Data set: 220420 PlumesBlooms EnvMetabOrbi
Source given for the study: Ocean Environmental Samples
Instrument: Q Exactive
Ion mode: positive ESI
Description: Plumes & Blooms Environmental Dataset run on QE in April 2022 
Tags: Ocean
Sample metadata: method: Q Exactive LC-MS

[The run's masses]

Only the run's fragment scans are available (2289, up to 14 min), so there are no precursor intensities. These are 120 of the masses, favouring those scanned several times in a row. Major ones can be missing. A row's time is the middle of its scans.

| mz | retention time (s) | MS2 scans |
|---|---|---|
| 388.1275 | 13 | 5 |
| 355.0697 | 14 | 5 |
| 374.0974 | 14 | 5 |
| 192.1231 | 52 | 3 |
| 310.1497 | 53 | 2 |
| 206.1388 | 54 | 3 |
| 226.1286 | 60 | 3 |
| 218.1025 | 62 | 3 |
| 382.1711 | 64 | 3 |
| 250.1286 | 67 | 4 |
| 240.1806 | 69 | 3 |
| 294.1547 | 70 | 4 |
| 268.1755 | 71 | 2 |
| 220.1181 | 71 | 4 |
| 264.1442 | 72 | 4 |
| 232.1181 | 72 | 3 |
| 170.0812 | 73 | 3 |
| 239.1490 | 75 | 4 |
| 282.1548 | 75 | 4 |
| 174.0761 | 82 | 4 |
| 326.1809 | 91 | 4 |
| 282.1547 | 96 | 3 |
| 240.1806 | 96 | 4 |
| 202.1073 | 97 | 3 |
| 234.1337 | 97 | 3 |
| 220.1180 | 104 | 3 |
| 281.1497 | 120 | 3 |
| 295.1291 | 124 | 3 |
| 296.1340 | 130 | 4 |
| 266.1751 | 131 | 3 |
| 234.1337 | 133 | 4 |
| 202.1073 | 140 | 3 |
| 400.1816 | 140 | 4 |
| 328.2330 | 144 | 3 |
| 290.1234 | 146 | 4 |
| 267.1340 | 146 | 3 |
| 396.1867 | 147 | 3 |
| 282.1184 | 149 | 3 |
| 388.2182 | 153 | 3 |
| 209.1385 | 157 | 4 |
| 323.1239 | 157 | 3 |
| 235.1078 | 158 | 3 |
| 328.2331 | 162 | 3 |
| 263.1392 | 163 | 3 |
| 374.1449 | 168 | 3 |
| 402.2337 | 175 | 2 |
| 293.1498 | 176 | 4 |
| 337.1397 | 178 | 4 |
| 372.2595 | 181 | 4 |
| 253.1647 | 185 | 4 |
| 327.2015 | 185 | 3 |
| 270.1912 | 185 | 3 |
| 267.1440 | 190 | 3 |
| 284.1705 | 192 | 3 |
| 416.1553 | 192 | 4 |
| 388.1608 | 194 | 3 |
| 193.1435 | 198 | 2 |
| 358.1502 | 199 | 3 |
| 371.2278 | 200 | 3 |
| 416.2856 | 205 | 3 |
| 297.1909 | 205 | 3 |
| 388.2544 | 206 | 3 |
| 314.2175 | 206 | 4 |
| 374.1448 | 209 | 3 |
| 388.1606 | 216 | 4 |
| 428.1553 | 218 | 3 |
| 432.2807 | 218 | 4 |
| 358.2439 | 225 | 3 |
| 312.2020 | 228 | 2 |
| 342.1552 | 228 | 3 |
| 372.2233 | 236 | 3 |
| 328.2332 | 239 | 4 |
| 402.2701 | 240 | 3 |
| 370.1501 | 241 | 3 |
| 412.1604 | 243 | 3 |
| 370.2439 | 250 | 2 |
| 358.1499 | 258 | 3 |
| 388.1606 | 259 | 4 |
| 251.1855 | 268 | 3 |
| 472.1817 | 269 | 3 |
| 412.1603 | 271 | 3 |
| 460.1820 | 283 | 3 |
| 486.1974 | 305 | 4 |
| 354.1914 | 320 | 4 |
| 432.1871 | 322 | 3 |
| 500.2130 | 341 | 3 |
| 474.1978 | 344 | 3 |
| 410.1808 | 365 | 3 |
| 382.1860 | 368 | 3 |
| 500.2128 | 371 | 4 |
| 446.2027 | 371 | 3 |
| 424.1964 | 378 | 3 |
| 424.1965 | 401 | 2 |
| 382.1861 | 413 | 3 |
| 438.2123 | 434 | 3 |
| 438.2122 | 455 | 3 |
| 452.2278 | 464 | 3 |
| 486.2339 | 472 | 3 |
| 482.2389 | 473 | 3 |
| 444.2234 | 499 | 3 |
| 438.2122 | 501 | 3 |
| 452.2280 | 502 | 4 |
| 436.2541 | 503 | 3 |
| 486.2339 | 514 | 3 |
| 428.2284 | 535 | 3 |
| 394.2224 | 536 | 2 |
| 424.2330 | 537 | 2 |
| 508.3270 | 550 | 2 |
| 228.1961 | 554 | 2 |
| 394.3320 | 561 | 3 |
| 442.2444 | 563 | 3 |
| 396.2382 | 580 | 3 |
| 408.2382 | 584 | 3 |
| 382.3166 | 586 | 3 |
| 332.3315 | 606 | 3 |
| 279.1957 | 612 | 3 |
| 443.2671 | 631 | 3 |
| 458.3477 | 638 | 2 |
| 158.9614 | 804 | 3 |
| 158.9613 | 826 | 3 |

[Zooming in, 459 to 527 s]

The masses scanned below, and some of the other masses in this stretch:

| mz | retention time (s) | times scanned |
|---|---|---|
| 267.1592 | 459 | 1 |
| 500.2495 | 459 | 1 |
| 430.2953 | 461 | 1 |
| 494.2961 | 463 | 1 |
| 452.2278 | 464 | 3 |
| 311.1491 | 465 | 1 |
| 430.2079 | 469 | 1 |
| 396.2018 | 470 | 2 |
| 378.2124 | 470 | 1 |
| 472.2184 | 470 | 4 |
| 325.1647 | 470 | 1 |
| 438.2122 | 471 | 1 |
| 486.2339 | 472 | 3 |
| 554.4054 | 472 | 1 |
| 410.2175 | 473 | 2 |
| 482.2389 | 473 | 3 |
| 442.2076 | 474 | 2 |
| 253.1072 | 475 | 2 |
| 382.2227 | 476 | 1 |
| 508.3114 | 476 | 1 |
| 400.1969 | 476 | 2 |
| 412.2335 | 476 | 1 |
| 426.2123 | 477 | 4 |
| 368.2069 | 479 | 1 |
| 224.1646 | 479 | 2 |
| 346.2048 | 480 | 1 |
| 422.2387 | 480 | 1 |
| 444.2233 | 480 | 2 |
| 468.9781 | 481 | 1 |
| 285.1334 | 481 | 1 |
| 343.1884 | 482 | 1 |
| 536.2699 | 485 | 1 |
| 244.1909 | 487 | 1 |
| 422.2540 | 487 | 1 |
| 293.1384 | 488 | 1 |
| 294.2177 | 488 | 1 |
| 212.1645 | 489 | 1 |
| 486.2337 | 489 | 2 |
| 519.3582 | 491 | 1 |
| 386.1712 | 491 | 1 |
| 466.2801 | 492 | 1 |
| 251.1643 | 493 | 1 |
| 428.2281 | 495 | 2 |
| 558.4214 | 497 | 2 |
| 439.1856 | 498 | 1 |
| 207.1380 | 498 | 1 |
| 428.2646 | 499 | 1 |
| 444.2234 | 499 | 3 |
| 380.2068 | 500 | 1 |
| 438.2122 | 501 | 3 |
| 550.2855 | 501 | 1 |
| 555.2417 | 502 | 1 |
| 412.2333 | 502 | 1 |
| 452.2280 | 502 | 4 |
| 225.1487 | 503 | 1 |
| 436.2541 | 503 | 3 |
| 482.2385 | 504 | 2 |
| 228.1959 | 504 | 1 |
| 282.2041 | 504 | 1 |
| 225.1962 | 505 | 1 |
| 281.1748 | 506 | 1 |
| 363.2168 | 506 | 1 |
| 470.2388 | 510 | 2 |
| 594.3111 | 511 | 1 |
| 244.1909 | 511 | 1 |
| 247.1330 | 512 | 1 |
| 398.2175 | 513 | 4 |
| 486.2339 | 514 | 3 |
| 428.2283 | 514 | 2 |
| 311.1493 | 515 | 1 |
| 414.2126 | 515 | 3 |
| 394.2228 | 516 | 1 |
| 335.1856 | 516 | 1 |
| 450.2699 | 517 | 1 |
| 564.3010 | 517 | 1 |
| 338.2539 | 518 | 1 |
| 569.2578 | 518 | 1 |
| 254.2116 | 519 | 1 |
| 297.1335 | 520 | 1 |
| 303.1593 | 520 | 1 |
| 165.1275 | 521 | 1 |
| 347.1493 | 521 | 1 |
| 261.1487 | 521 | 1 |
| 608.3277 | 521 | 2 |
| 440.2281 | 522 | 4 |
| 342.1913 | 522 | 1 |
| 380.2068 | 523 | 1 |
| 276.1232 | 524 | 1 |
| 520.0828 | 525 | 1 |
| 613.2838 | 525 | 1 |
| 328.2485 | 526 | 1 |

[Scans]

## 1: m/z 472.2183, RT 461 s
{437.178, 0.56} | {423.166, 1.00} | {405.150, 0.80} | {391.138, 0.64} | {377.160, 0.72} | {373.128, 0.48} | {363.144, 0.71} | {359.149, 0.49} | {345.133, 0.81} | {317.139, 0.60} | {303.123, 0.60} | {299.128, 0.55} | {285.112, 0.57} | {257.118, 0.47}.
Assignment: C22H34NO10+; most likely C22H30O10 as [M+NH4]+. No structure assigned.
Peak formulas, by exact mass:
  423.166 = C21H27O9+
  391.138 = C20H23O8+
  377.160 = C20H25O7+
  373.128 = C20H21O7+
  363.144 = C19H23O7+
  359.149 = C20H23O6+
  345.133 = C19H21O6+
  257.118 = C16H17O3+

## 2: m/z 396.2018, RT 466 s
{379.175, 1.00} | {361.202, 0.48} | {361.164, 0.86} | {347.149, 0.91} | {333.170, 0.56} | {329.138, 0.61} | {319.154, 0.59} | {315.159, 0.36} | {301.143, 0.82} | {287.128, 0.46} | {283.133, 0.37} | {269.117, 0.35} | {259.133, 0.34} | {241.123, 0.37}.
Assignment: C20H30NO7+; most likely C20H26O7 as [M+NH4]+. No structure assigned.
Peak formulas, by exact mass:
  379.175 = C20H27O7+ (loss of NH3)
  361.164 = C20H25O6+ (loss of H2O + NH3)
  347.149 = C19H23O6+
  333.170 = C19H25O5+ (loss of CH5NO2)
  329.138 = C19H21O5+
  319.154 = C18H23O5+ (loss of C2H7NO2)
  315.159 = C19H23O4+
  301.143 = C18H21O4+
  287.128 = C17H19O4+
  283.133 = C18H19O3+
  269.117 = C17H17O3+
  259.133 = C16H19O3+

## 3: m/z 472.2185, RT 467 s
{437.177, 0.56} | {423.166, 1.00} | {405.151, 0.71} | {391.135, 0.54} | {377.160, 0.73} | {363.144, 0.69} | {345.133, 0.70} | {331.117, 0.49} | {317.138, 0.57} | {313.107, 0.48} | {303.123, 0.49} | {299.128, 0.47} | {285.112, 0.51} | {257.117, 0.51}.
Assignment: Ion formula C22H34NO10+; adduct and structure open.
Peak formulas, by exact mass:
  423.166 = C21H27O9+
  377.160 = C20H25O7+
  363.144 = C19H23O7+
  345.133 = C19H21O6+
  257.117 = C16H17O3+

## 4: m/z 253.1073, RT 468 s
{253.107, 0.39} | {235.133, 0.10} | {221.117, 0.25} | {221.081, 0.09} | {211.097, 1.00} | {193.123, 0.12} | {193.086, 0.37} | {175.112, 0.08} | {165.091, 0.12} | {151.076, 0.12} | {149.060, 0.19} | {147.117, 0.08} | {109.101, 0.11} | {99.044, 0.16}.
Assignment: Ion formula C13H17O5+; adduct and structure open.
Peak formulas, by exact mass:
  253.107 = C13H17O5+ precursor
  221.081 = C12H13O4+ (loss of CH4O)
  211.097 = C11H15O4+ (loss of C2H2O)
  193.086 = C11H13O3+ (loss of C2H4O2)
  175.112 = C12H15O+ (loss of CH2O4)
  165.091 = C10H13O2+ (loss of C3H4O3)
  151.076 = C9H11O2+
  149.060 = C9H9O2+
  147.117 = C11H15+
  109.101 = C8H13+
  99.044 = C5H7O2+

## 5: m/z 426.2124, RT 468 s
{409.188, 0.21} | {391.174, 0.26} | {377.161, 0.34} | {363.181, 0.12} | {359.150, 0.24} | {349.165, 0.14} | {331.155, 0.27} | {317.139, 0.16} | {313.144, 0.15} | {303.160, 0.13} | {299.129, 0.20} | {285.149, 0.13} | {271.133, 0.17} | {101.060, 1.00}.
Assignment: C21H32NO8+; most likely C21H28O8 as [M+NH4]+. No structure assigned.
Peak formulas, by exact mass:
  391.174 = C21H27O7+ (loss of H2O + NH3)
  377.161 = C20H25O7+
  363.181 = C20H27O6+ (loss of CH5NO2)
  359.150 = C20H23O6+
  349.165 = C19H25O6+ (loss of C2H7NO2)
  331.155 = C19H23O5+
  317.139 = C18H21O5+
  313.144 = C19H21O4+
  303.160 = C18H23O4+
  299.129 = C18H19O4+
  285.149 = C18H21O3+
  101.060 = C5H9O2+

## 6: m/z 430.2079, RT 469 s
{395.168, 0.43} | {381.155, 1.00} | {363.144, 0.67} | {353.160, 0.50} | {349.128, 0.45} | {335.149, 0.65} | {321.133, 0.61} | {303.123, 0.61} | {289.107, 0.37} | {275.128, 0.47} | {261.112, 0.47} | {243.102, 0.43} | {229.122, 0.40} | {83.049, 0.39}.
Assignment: C20H32NO9+; most likely C20H28O9 as [M+NH4]+. No structure assigned.
Peak formulas, by exact mass:
  381.155 = C19H25O8+
  363.144 = C19H23O7+
  353.160 = C18H25O7+ (loss of C2H7NO2)
  349.128 = C18H21O7+
  335.149 = C18H23O6+
  321.133 = C17H21O6+
  303.123 = C17H19O5+
  229.122 = C15H17O2+
  83.049 = C5H7O+

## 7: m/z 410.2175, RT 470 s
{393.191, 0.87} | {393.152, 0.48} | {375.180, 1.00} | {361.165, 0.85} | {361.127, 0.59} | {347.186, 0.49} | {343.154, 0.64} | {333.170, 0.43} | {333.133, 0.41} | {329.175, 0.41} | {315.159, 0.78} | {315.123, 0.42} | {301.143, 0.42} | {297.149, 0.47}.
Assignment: C21H32NO7+; most likely C21H28O7 as [M+NH4]+. No structure assigned.
Peak formulas, by exact mass:
  393.191 = C21H29O7+ (loss of NH3)
  375.180 = C21H27O6+ (loss of H2O + NH3)
  361.165 = C20H25O6+
  347.186 = C20H27O5+ (loss of CH5NO2)
  343.154 = C20H23O5+
  333.170 = C19H25O5+ (loss of C2H7NO2)
  333.133 = C18H21O6+
  329.175 = C20H25O4+
  315.159 = C19H23O4+
  315.123 = C18H19O5+
  301.143 = C18H21O4+
  297.149 = C19H21O3+

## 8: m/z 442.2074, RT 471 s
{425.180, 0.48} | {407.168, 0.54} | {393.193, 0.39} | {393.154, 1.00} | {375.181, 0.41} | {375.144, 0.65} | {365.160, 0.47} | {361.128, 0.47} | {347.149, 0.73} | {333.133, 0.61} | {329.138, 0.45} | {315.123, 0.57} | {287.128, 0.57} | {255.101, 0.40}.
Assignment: C21H32NO9+; most likely C21H28O9 as [M+NH4]+. No structure assigned.
Peak formulas, by exact mass:
  425.180 = C21H29O9+ (loss of NH3)
  393.154 = C20H25O8+
  375.144 = C20H23O7+
  365.160 = C19H25O7+ (loss of C2H7NO2)
  361.128 = C19H21O7+
  347.149 = C19H23O6+
  333.133 = C18H21O6+
  329.138 = C19H21O5+
  315.123 = C18H19O5+

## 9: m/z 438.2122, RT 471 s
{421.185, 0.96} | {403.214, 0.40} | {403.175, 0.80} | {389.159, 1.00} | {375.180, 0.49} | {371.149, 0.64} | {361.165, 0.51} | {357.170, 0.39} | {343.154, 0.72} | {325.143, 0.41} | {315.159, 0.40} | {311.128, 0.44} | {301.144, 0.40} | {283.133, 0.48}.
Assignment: C22H32NO8+; most likely C22H28O8 as [M+NH4]+. No structure assigned.
Peak formulas, by exact mass:
  403.175 = C22H27O7+ (loss of H2O + NH3)
  389.159 = C21H25O7+
  375.180 = C21H27O6+ (loss of CH5NO2)
  371.149 = C21H23O6+
  361.165 = C20H25O6+ (loss of C2H7NO2)
  357.170 = C21H25O5+
  343.154 = C20H23O5+
  325.143 = C20H21O4+
  315.159 = C19H23O4+
  311.128 = C19H19O4+
  301.144 = C18H21O4+

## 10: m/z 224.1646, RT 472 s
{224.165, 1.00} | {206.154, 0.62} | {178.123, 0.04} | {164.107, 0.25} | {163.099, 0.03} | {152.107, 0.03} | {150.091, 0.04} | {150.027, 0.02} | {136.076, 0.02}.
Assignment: Ion formula C13H22NO2+; adduct and structure open.
Peak formulas, by exact mass:
  224.165 = C13H22NO2+ precursor
  206.154 = C13H20NO+ (loss of H2O)
  178.123 = C11H16NO+ (loss of C2H6O)
  164.107 = C10H14NO+ (loss of C3H8O)
  152.107 = C9H14NO+ (loss of C4H8O)
  150.091 = C9H12NO+ (loss of C4H10O)

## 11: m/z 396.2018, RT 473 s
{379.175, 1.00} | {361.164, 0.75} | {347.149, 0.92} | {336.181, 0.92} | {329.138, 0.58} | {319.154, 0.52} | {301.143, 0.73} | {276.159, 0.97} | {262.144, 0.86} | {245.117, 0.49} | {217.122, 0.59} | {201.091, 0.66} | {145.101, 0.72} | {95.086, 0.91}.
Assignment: Ion formula C20H30NO7+; adduct and structure open.
Peak formulas, by exact mass:
  379.175 = C20H27O7+ (loss of NH3)
  361.164 = C20H25O6+ (loss of H2O + NH3)
  347.149 = C19H23O6+
  336.181 = C18H26NO5+ (loss of C2H4O2)
  329.138 = C19H21O5+
  319.154 = C18H23O5+ (loss of C2H7NO2)
  301.143 = C18H21O4+
  276.159 = C16H22NO3+
  262.144 = C15H20NO3+
  245.117 = C15H17O3+
  217.122 = C14H17O2+
  201.091 = C13H13O2+
  145.101 = C11H13+
  95.086 = C7H11+

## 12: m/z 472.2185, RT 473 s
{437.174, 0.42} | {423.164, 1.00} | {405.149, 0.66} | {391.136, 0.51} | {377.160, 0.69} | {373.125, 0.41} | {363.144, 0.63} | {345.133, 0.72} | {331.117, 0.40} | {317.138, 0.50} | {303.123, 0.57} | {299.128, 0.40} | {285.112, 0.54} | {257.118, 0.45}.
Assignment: C22H34NO10+; most likely C22H30O10 as [M+NH4]+. No structure assigned.
Peak formulas, by exact mass:
  423.164 = C21H27O9+
  377.160 = C20H25O7+
  363.144 = C19H23O7+
  345.133 = C19H21O6+
  257.118 = C16H17O3+

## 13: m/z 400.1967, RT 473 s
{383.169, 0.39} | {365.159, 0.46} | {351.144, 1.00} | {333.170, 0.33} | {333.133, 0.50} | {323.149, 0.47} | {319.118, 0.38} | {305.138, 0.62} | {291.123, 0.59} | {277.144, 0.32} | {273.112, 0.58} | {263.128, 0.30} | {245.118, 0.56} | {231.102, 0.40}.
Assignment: C19H30NO8+; most likely C19H26O8 as [M+NH4]+. No structure assigned.
Peak formulas, by exact mass:
  365.159 = C19H25O7+ (loss of H2O + NH3)
  351.144 = C18H23O7+
  333.133 = C18H21O6+
  323.149 = C17H23O6+ (loss of C2H7NO2)
  319.118 = C17H19O6+
  305.138 = C17H21O5+
  291.123 = C16H19O5+
  277.144 = C16H21O4+
  273.112 = C16H17O4+
  263.128 = C15H19O4+

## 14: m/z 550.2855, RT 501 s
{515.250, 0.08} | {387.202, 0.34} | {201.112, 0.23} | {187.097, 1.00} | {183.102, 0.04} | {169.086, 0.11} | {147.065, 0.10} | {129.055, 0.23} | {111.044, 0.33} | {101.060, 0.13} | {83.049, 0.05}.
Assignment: C25H44NO12+; most likely C25H40O12 as [M+NH4]+. No structure assigned. Likely class: Carboxylic acids and derivatives.
Peak formulas, by exact mass:
  515.250 = C25H39O11+ (loss of H2O + NH3)
  387.202 = C19H31O8+
  201.112 = C10H17O4+
  187.097 = C9H15O4+
  183.102 = C10H15O3+
  169.086 = C9H13O3+
  147.065 = C6H11O4+
  129.055 = C6H9O3+
  111.044 = C6H7O2+
  101.060 = C5H9O2+
  83.049 = C5H7O+

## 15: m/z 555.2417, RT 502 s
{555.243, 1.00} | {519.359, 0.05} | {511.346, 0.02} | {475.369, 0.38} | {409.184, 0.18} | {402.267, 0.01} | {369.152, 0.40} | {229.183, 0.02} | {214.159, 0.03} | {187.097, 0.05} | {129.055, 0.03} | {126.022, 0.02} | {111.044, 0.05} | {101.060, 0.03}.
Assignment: Appears at about the same time as scan 14, and together they fit one molecule, C25H40O12, as [M+NH4]+ there and [M+Na]+ here. That would make the ion C25H40NaO12+.
Peak formulas, by exact mass:
  555.243 = C25H40NaO12+ precursor
  409.184 = C19H30NaO8+
  369.152 = C16H26NaO8+
  187.097 = C9H15O4+
  129.055 = C6H9O3+
  111.044 = C6H7O2+
  101.060 = C5H9O2+

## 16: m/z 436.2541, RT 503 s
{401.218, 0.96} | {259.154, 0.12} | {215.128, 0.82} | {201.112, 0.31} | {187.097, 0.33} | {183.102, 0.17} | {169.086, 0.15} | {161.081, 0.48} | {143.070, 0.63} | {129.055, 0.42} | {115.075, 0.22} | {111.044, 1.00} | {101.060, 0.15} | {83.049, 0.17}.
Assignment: C20H38NO9+; most likely C20H34O9 as [M+NH4]+. No structure assigned.
Peak formulas, by exact mass:
  401.218 = C20H33O8+ (loss of H2O + NH3)
  259.154 = C13H23O5+
  215.128 = C11H19O4+
  201.112 = C10H17O4+
  187.097 = C9H15O4+
  183.102 = C10H15O3+
  169.086 = C9H13O3+
  161.081 = C7H13O4+
  143.070 = C7H11O3+
  129.055 = C6H9O3+
  115.075 = C6H11O2+
  111.044 = C6H7O2+
  101.060 = C5H9O2+
  83.049 = C5H7O+

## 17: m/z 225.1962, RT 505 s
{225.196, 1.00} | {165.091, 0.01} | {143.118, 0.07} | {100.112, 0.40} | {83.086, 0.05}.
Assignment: C13H24N2O, seen as [M+H]+; assigned to Dicyclohexylurea, O=C(NC1CCCCC1)NC1CCCCC1. Likely class: Organic carbonic acids and derivatives.
Structure candidates for C13H24N2O [M+H]+, most likely first:
  Dicyclohexylurea, O=C(NC1CCCCC1)NC1CCCCC1 (0.98)
  other (0.02)
Peak formulas, by exact mass:
  225.196 = C13H25N2O+ precursor
  143.118 = C7H15N2O+ (*NC(=O)NC1CCCCC1)
  100.112 = C6H14N+ (*NC1CCCCC1)
  83.086 = C6H11+ (*C1CCCCC1)

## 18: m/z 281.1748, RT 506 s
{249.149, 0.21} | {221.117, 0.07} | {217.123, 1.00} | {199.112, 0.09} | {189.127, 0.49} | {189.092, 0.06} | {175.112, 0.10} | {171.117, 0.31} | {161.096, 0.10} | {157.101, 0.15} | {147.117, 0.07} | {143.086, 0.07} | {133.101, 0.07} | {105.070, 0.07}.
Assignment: C16H25O4+; most likely C16H24O4 as [M+H]+. No structure assigned.
Peak formulas, by exact mass:
  249.149 = C15H21O3+ (loss of CH4O)
  221.117 = C13H17O3+ (loss of C3H8O)
  217.123 = C14H17O2+
  199.112 = C14H15O+
  189.127 = C13H17O+ (loss of C3H8O3)
  175.112 = C12H15O+
  171.117 = C13H15+
  161.096 = C11H13O+
  147.117 = C11H15+
  143.086 = C11H11+
  133.101 = C10H13+
  105.070 = C8H9+

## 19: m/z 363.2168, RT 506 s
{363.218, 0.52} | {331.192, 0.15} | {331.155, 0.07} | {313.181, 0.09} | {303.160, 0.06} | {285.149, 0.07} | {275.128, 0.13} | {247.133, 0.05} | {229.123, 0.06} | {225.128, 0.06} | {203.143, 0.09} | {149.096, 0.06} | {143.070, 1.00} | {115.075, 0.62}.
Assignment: Ion formula C21H31O5+; adduct and structure open.
Peak formulas, by exact mass:
  363.218 = C21H31O5+ precursor
  331.192 = C20H27O4+ (loss of CH4O)
  313.181 = C20H25O3+
  303.160 = C18H23O4+ (loss of C3H8O)
  285.149 = C18H21O3+
  275.128 = C16H19O4+ (loss of C5H12O)
  247.133 = C15H19O3+
  229.123 = C15H17O2+
  203.143 = C14H19O+
  149.096 = C10H13O+
  143.070 = C7H11O3+
  115.075 = C6H11O2+

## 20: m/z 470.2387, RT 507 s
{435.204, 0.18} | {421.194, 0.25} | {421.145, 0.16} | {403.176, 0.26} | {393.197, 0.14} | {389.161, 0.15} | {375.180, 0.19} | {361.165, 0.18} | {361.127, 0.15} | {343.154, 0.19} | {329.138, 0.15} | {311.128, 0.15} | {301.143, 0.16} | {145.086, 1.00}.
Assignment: C23H36NO9+; most likely C23H32O9 as [M+NH4]+. No structure assigned.
Peak formulas, by exact mass:
  403.176 = C22H27O7+
  375.180 = C21H27O6+
  361.165 = C20H25O6+
  343.154 = C20H23O5+
  145.086 = C7H13O3+

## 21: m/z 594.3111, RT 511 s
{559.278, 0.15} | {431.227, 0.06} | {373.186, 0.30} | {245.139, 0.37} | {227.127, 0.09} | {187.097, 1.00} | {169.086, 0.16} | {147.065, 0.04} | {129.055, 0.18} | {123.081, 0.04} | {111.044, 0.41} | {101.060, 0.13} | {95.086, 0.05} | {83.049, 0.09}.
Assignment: C27H48NO13+; most likely C27H44O13 as [M+NH4]+. No structure assigned. Likely class: Carboxylic acids and derivatives.
Peak formulas, by exact mass:
  431.227 = C21H35O9+
  373.186 = C18H29O8+
  245.139 = C12H21O5+
  227.127 = C12H19O4+
  187.097 = C9H15O4+
  169.086 = C9H13O3+
  147.065 = C6H11O4+
  129.055 = C6H9O3+
  111.044 = C6H7O2+
  101.060 = C5H9O2+
  95.086 = C7H11+
  83.049 = C5H7O+

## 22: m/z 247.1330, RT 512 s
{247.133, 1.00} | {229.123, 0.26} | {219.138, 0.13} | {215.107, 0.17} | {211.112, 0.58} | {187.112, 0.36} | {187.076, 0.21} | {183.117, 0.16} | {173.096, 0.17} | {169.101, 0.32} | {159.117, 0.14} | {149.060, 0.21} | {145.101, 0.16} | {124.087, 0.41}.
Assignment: Ion formula C15H19O3+; adduct and structure open.
Peak formulas, by exact mass:
  247.133 = C15H19O3+ precursor
  229.123 = C15H17O2+ (loss of H2O)
  219.138 = C14H19O2+ (loss of CO)
  215.107 = C14H15O2+ (loss of CH4O)
  211.112 = C15H15O+ (loss of 2 H2O)
  187.112 = C13H15O+ (loss of C2H4O2)
  187.076 = C12H11O2+ (loss of C3H8O)
  183.117 = C14H15+ (loss of CH2O2 + H2O)
  173.096 = C12H13O+ (loss of C3H6O2)
  169.101 = C13H13+ (loss of C2H6O3)
  159.117 = C12H15+ (loss of C3H4O3)
  149.060 = C9H9O2+ (loss of C6H10O)
  145.101 = C11H13+

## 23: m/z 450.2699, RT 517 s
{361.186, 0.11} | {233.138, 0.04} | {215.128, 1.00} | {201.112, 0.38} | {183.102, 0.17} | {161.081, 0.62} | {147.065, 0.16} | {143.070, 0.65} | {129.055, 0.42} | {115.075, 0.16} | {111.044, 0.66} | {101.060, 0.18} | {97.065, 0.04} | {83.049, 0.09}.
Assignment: C21H40NO9+; most likely C21H36O9 as [M+NH4]+. No structure assigned.
Peak formulas, by exact mass:
  361.186 = C17H29O8+ (loss of C4H11NO)
  233.138 = C11H21O5+
  215.128 = C11H19O4+
  201.112 = C10H17O4+
  183.102 = C10H15O3+
  161.081 = C7H13O4+
  147.065 = C6H11O4+
  143.070 = C7H11O3+
  129.055 = C6H9O3+
  115.075 = C6H11O2+
  111.044 = C6H7O2+
  101.060 = C5H9O2+
  97.065 = C6H9O+
  83.049 = C5H7O+

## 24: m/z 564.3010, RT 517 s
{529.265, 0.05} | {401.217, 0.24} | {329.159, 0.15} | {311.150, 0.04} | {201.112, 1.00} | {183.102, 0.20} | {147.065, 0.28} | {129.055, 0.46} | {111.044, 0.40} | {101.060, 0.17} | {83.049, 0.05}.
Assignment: C26H46NO12+; most likely C26H42O12 as [M+NH4]+. No structure assigned. Likely class: Carboxylic acids and derivatives.
Structure candidates for C26H42O12 [M+NH4]+, most likely first:
  O=C(O)CCCCC(=O)OCCCCOC(=O)CCCCC(=O)OCCCCOC(=O)CCCCC(=O)O (in silico) (0.18)
  other (0.82)
Peak formulas, by exact mass:
  529.265 = C26H41O11+ (loss of H2O + NH3)
  401.217 = C20H33O8+
  329.159 = C16H25O7+
  201.112 = C10H17O4+
  183.102 = C10H15O3+
  147.065 = C6H11O4+
  129.055 = C6H9O3+
  111.044 = C6H7O2+
  101.060 = C5H9O2+
  83.049 = C5H7O+

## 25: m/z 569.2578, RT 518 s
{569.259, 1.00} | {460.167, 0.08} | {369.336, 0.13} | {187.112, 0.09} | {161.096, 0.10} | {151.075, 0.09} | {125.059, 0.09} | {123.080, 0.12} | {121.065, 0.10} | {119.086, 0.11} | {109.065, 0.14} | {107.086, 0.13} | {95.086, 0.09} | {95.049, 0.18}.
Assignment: Elutes with scan 24, and together they fit one molecule, C26H42O12, as [M+NH4]+ there and [M+Na]+ here. The ion is then C26H42NaO12+.
Peak formulas, by exact mass:
  569.259 = C26H42NaO12+ precursor
  187.112 = C13H15O+
  161.096 = C11H13O+
  151.075 = C9H11O2+
  125.059 = C7H9O2+
  123.080 = C8H11O+
  121.065 = C8H9O+
  119.086 = C9H11+
  109.065 = C7H9O+
  107.086 = C8H11+
  95.086 = C7H11+
  95.049 = C6H7O+

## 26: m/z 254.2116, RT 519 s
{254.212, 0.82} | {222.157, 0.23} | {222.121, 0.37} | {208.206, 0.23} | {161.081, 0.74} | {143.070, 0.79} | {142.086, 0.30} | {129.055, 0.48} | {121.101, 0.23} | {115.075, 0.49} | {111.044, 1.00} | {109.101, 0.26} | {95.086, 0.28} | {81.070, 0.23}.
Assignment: Ion formula C15H28NO2+; adduct and structure open.
Peak formulas, by exact mass:
  254.212 = C15H28NO2+ precursor
  208.206 = C14H26N+ (loss of CH2O2)
  121.101 = C9H13+
  115.075 = C6H11O2+
  111.044 = C6H7O2+
  109.101 = C8H13+
  95.086 = C7H11+
  81.070 = C6H9+

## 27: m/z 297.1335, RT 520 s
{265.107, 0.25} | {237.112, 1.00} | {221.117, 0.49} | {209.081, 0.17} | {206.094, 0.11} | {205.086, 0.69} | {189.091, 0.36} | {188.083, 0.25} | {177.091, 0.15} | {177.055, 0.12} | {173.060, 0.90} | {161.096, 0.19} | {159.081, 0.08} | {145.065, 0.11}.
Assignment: C15H21O6+; most likely C15H20O6 as [M+H]+. No structure assigned.
Peak formulas, by exact mass:
  265.107 = C14H17O5+ (loss of CH4O)
  237.112 = C13H17O4+ (loss of C2H4O2)
  221.117 = C13H17O3+ (loss of C2H4O3)
  209.081 = C11H13O4+ (loss of C4H8O2)
  206.094 = C12H14O3+•
  205.086 = C12H13O3+ (loss of C3H8O3)
  189.091 = C12H13O2+
  188.083 = C12H12O2+•
  177.091 = C11H13O2+
  177.055 = C10H9O3+
  161.096 = C11H13O+
  159.081 = C11H11O+
  145.065 = C10H9O+

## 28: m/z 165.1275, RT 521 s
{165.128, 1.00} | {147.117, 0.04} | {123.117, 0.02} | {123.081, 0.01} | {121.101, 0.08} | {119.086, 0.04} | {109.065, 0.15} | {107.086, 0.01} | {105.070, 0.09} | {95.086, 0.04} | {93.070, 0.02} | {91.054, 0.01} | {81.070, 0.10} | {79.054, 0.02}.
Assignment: Ion formula C11H17O+; adduct and structure open.
Peak formulas, by exact mass:
  165.128 = C11H17O+ precursor
  147.117 = C11H15+ (loss of H2O)
  123.117 = C9H15+ (loss of C2H2O)
  123.081 = C8H11O+ (loss of C3H6)
  121.101 = C9H13+ (loss of C2H4O)
  119.086 = C9H11+ (loss of C2H6O)
  109.065 = C7H9O+ (loss of C4H8)
  107.086 = C8H11+ (loss of C3H6O)
  105.070 = C8H9+ (loss of C3H8O)
  95.086 = C7H11+ (loss of C4H6O)
  93.070 = C7H9+ (loss of C4H8O)
  91.054 = C7H7+ (loss of C4H10O)
  81.070 = C6H9+ (loss of C5H8O)
  79.054 = C6H7+ (loss of C5H10O)

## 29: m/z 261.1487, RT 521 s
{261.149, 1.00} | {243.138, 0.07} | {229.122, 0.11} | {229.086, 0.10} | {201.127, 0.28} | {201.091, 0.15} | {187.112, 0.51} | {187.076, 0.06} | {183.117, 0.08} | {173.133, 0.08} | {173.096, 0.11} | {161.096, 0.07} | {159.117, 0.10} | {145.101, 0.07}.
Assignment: Ion formula C16H21O3+; adduct and structure open.
Peak formulas, by exact mass:
  261.149 = C16H21O3+ precursor
  243.138 = C16H19O2+ (loss of H2O)
  229.122 = C15H17O2+ (loss of CH4O)
  201.127 = C14H17O+ (loss of C2H4O2)
  201.091 = C13H13O2+ (loss of C3H8O)
  187.112 = C13H15O+ (loss of C3H6O2)
  187.076 = C12H11O2+ (loss of C4H10O)
  183.117 = C14H15+ (loss of C2H6O3)
  173.133 = C13H17+ (loss of C3H4O3)
  173.096 = C12H13O+ (loss of C4H8O2)
  161.096 = C11H13O+
  159.117 = C12H15+
  145.101 = C11H13+

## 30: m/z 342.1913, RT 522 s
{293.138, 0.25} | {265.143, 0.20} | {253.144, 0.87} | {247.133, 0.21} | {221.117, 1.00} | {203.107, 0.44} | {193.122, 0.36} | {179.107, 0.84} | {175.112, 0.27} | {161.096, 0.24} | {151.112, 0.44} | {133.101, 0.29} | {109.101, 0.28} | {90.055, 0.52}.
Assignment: Ion formula C17H28NO6+; adduct and structure open.
Peak formulas, by exact mass:
  293.138 = C16H21O5+
  265.143 = C15H21O4+ (loss of C2H7NO2)
  253.144 = C14H21O4+ (loss of C3H7NO2)
  247.133 = C15H19O3+
  221.117 = C13H17O3+
  193.122 = C12H17O2+
  179.107 = C11H15O2+
  175.112 = C12H15O+
  161.096 = C11H13O+
  151.112 = C10H15O+
  133.101 = C10H13+
  109.101 = C8H13+
  90.055 = C3H8NO2+

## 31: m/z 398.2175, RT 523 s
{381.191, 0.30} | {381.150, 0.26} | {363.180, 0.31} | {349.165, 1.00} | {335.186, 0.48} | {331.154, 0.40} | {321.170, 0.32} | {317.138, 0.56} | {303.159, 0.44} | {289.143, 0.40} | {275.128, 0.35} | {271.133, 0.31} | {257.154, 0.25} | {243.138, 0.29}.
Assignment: C20H32NO7+; most likely C20H28O7 as [M+NH4]+. No structure assigned.
Peak formulas, by exact mass:
  381.191 = C20H29O7+ (loss of NH3)
  363.180 = C20H27O6+ (loss of H2O + NH3)
  349.165 = C19H25O6+
  335.186 = C19H27O5+ (loss of CH5NO2)
  331.154 = C19H23O5+
  321.170 = C18H25O5+ (loss of C2H7NO2)
  317.138 = C18H21O5+
  303.159 = C18H23O4+
  289.143 = C17H21O4+
  271.133 = C17H19O3+
  257.154 = C17H21O2+

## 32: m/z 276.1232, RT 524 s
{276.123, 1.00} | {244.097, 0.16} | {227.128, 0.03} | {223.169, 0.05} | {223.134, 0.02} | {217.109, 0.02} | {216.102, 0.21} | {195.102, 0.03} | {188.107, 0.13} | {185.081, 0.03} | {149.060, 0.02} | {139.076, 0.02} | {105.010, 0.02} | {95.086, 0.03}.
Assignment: Ion formula C15H18NO4+; adduct and structure open.
Peak formulas, by exact mass:
  276.123 = C15H18NO4+ precursor
  244.097 = C14H14NO3+ (loss of CH4O)
  216.102 = C13H14NO2+ (loss of C2H4O2)
  195.102 = C11H15O3+ (loss of C4H3NO)
  188.107 = C12H14NO+ (loss of C3H4O3)
  185.081 = C9H13O4+ (loss of C6H5N)
  149.060 = C9H9O2+
  139.076 = C8H11O2+
  95.086 = C7H11+

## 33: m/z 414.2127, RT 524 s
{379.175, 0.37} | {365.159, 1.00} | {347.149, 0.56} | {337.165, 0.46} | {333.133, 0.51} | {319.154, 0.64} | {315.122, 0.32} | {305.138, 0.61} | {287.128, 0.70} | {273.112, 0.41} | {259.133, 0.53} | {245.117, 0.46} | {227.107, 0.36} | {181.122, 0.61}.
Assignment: C20H32NO8+; most likely C20H28O8 as [M+NH4]+. No structure assigned.
Peak formulas, by exact mass:
  379.175 = C20H27O7+ (loss of H2O + NH3)
  365.159 = C19H25O7+
  347.149 = C19H23O6+
  337.165 = C18H25O6+ (loss of C2H7NO2)
  333.133 = C18H21O6+
  319.154 = C18H23O5+
  315.122 = C18H19O5+
  305.138 = C17H21O5+
  287.128 = C17H19O4+
  227.107 = C15H15O2+
  181.122 = C11H17O2+

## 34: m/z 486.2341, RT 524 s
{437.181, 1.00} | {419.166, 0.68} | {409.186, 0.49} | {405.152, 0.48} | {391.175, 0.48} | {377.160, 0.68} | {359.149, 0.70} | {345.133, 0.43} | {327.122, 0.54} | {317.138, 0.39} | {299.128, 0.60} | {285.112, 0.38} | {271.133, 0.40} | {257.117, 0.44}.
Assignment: C23H36NO10+; most likely C23H32O10 as [M+NH4]+. No structure assigned.
Peak formulas, by exact mass:
  437.181 = C22H29O9+
  409.186 = C21H29O8+ (loss of C2H7NO2)
  391.175 = C21H27O7+
  377.160 = C20H25O7+
  359.149 = C20H23O6+
  257.117 = C16H17O3+

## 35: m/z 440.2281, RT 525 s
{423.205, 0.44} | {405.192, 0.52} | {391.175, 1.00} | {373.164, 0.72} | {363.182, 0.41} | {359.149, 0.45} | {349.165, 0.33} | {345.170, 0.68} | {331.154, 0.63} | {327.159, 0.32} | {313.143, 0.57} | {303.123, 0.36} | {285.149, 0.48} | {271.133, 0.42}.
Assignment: C22H34NO8+; most likely C22H30O8 as [M+NH4]+. No structure assigned.
Peak formulas, by exact mass:
  405.192 = C22H29O7+ (loss of H2O + NH3)
  391.175 = C21H27O7+
  373.164 = C21H25O6+
  359.149 = C20H23O6+
  349.165 = C19H25O6+ (loss of C3H9NO2)
  345.170 = C20H25O5+
  331.154 = C19H23O5+
  327.159 = C20H23O4+
  313.143 = C19H21O4+

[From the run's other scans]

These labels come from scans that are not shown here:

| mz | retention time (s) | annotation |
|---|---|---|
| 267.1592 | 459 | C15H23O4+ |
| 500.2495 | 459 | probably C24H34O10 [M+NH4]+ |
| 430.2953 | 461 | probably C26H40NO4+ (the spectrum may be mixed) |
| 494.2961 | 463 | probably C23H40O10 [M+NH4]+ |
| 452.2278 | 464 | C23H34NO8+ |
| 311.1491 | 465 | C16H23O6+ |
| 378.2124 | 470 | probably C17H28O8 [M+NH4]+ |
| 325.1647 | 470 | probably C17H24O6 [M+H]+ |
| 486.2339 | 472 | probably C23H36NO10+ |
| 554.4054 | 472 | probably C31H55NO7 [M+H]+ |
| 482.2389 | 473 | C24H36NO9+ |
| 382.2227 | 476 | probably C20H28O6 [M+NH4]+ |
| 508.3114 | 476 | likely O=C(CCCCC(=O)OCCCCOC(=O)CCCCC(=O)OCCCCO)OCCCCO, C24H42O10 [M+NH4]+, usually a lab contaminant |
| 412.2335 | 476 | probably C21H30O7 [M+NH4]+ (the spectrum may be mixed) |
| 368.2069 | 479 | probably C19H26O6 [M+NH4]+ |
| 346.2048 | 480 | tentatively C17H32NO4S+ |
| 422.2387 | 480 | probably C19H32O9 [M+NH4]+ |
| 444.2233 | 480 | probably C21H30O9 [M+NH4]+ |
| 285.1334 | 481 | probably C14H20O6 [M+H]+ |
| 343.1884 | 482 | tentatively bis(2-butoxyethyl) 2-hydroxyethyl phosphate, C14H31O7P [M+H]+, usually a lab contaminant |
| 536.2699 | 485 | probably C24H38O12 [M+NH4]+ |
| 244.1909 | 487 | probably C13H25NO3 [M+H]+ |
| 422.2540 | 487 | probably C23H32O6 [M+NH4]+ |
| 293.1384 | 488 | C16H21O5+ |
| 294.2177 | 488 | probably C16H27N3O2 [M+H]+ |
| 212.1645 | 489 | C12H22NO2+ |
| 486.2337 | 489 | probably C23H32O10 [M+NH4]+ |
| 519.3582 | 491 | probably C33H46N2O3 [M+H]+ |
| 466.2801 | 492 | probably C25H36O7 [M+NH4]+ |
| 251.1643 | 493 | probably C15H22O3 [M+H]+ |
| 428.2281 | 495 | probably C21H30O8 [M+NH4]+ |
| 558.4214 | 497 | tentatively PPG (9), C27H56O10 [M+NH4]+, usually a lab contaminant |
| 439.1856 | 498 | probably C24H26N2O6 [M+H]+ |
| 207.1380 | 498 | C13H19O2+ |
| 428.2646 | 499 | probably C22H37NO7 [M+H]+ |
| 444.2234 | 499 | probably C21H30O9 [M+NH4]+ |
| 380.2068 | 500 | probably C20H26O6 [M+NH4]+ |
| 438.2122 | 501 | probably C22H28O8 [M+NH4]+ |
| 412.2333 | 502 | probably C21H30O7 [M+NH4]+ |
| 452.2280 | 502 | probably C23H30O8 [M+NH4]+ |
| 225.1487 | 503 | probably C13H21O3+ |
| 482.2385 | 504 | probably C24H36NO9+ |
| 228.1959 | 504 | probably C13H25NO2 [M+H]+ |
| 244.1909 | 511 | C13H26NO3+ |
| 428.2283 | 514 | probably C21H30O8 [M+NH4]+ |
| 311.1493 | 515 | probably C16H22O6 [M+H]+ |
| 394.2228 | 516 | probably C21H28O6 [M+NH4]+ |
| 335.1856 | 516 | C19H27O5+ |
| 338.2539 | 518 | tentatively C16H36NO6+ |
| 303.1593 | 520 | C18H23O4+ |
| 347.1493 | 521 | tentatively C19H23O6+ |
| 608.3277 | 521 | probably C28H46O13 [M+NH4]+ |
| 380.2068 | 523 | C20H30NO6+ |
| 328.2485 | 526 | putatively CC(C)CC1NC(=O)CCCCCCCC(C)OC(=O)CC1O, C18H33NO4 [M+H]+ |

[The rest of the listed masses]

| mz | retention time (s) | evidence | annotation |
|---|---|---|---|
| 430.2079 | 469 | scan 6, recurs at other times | probably C20H28O9 [M+NH4]+ (perhaps background, or a peak's tail) |
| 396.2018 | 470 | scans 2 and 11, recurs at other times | probably C20H26O7 [M+NH4]+ (perhaps background, or a peak's tail) |
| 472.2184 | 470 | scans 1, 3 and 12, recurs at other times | probably C22H30O10 [M+NH4]+ (perhaps background, or a peak's tail) |
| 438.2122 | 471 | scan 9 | probably C22H28O8 [M+NH4]+ |
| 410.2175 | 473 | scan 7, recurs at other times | probably C21H28O7 [M+NH4]+ (perhaps background, or a peak's tail) |
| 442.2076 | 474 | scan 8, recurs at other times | probably C21H28O9 [M+NH4]+ (perhaps background, or a peak's tail) |
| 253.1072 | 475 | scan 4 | C13H17O5+ |
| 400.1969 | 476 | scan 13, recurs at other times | probably C19H26O8 [M+NH4]+ (perhaps background, or a peak's tail) |
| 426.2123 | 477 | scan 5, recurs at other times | probably C21H28O8 [M+NH4]+ (perhaps background, or a peak's tail) |
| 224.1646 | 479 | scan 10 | C13H22NO2+ |
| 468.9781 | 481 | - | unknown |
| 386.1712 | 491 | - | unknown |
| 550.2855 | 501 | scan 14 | probably C25H40O12 [M+NH4]+ |
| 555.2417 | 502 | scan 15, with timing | probably [M+Na]+ of the molecule that gives 550.2855 (C25H40O12) |
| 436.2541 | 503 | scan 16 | probably C20H34O9 [M+NH4]+ |
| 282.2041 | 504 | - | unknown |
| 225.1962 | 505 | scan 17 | Dicyclohexylurea, C13H24N2O [M+H]+, usually a lab contaminant |
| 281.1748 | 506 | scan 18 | probably C16H24O4 [M+H]+ |
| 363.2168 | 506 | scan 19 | C21H31O5+ |
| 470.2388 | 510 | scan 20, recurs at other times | probably C23H32O9 [M+NH4]+ (perhaps background, or a peak's tail) |
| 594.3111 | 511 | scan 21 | probably C27H44O13 [M+NH4]+ |
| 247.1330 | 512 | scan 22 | C15H19O3+ |
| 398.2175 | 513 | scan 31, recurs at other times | probably C20H28O7 [M+NH4]+ (perhaps background, or a peak's tail) |
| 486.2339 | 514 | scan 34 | probably C23H32O10 [M+NH4]+ |
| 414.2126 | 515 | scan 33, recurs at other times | probably C20H28O8 [M+NH4]+ (perhaps background, or a peak's tail) |
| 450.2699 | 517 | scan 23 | probably C21H36O9 [M+NH4]+ |
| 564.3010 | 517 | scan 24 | probably C26H42O12 [M+NH4]+ |
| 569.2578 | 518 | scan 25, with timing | probably [M+Na]+ of the molecule that gives 564.3010 (C26H42O12) |
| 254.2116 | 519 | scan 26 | C15H28NO2+ |
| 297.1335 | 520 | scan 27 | probably C15H20O6 [M+H]+ |
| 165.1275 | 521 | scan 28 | C11H17O+ |
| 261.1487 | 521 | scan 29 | C16H21O3+ |
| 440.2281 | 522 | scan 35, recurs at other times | probably C22H30O8 [M+NH4]+ (perhaps background, or a peak's tail) |
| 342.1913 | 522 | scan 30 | C17H28NO6+ |
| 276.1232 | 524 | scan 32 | C15H18NO4+ |
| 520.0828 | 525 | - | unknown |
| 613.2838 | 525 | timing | probably [M+Na]+ of the molecule that gives 608.3277 (C28H46O13) |

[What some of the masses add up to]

- At 501 s, 2 masses probably come from one molecule, C25H40O12: 550.2855 [M+NH4]+ and 555.2417 [M+Na]+.
- At 517 s, 2 masses probably come from one molecule, C26H42O12: 564.3010 [M+NH4]+ and 569.2578 [M+Na]+.
- At 521 s, 2 masses probably come from one molecule, C28H46O13: 608.3277 [M+NH4]+ and 613.2838 [M+Na]+.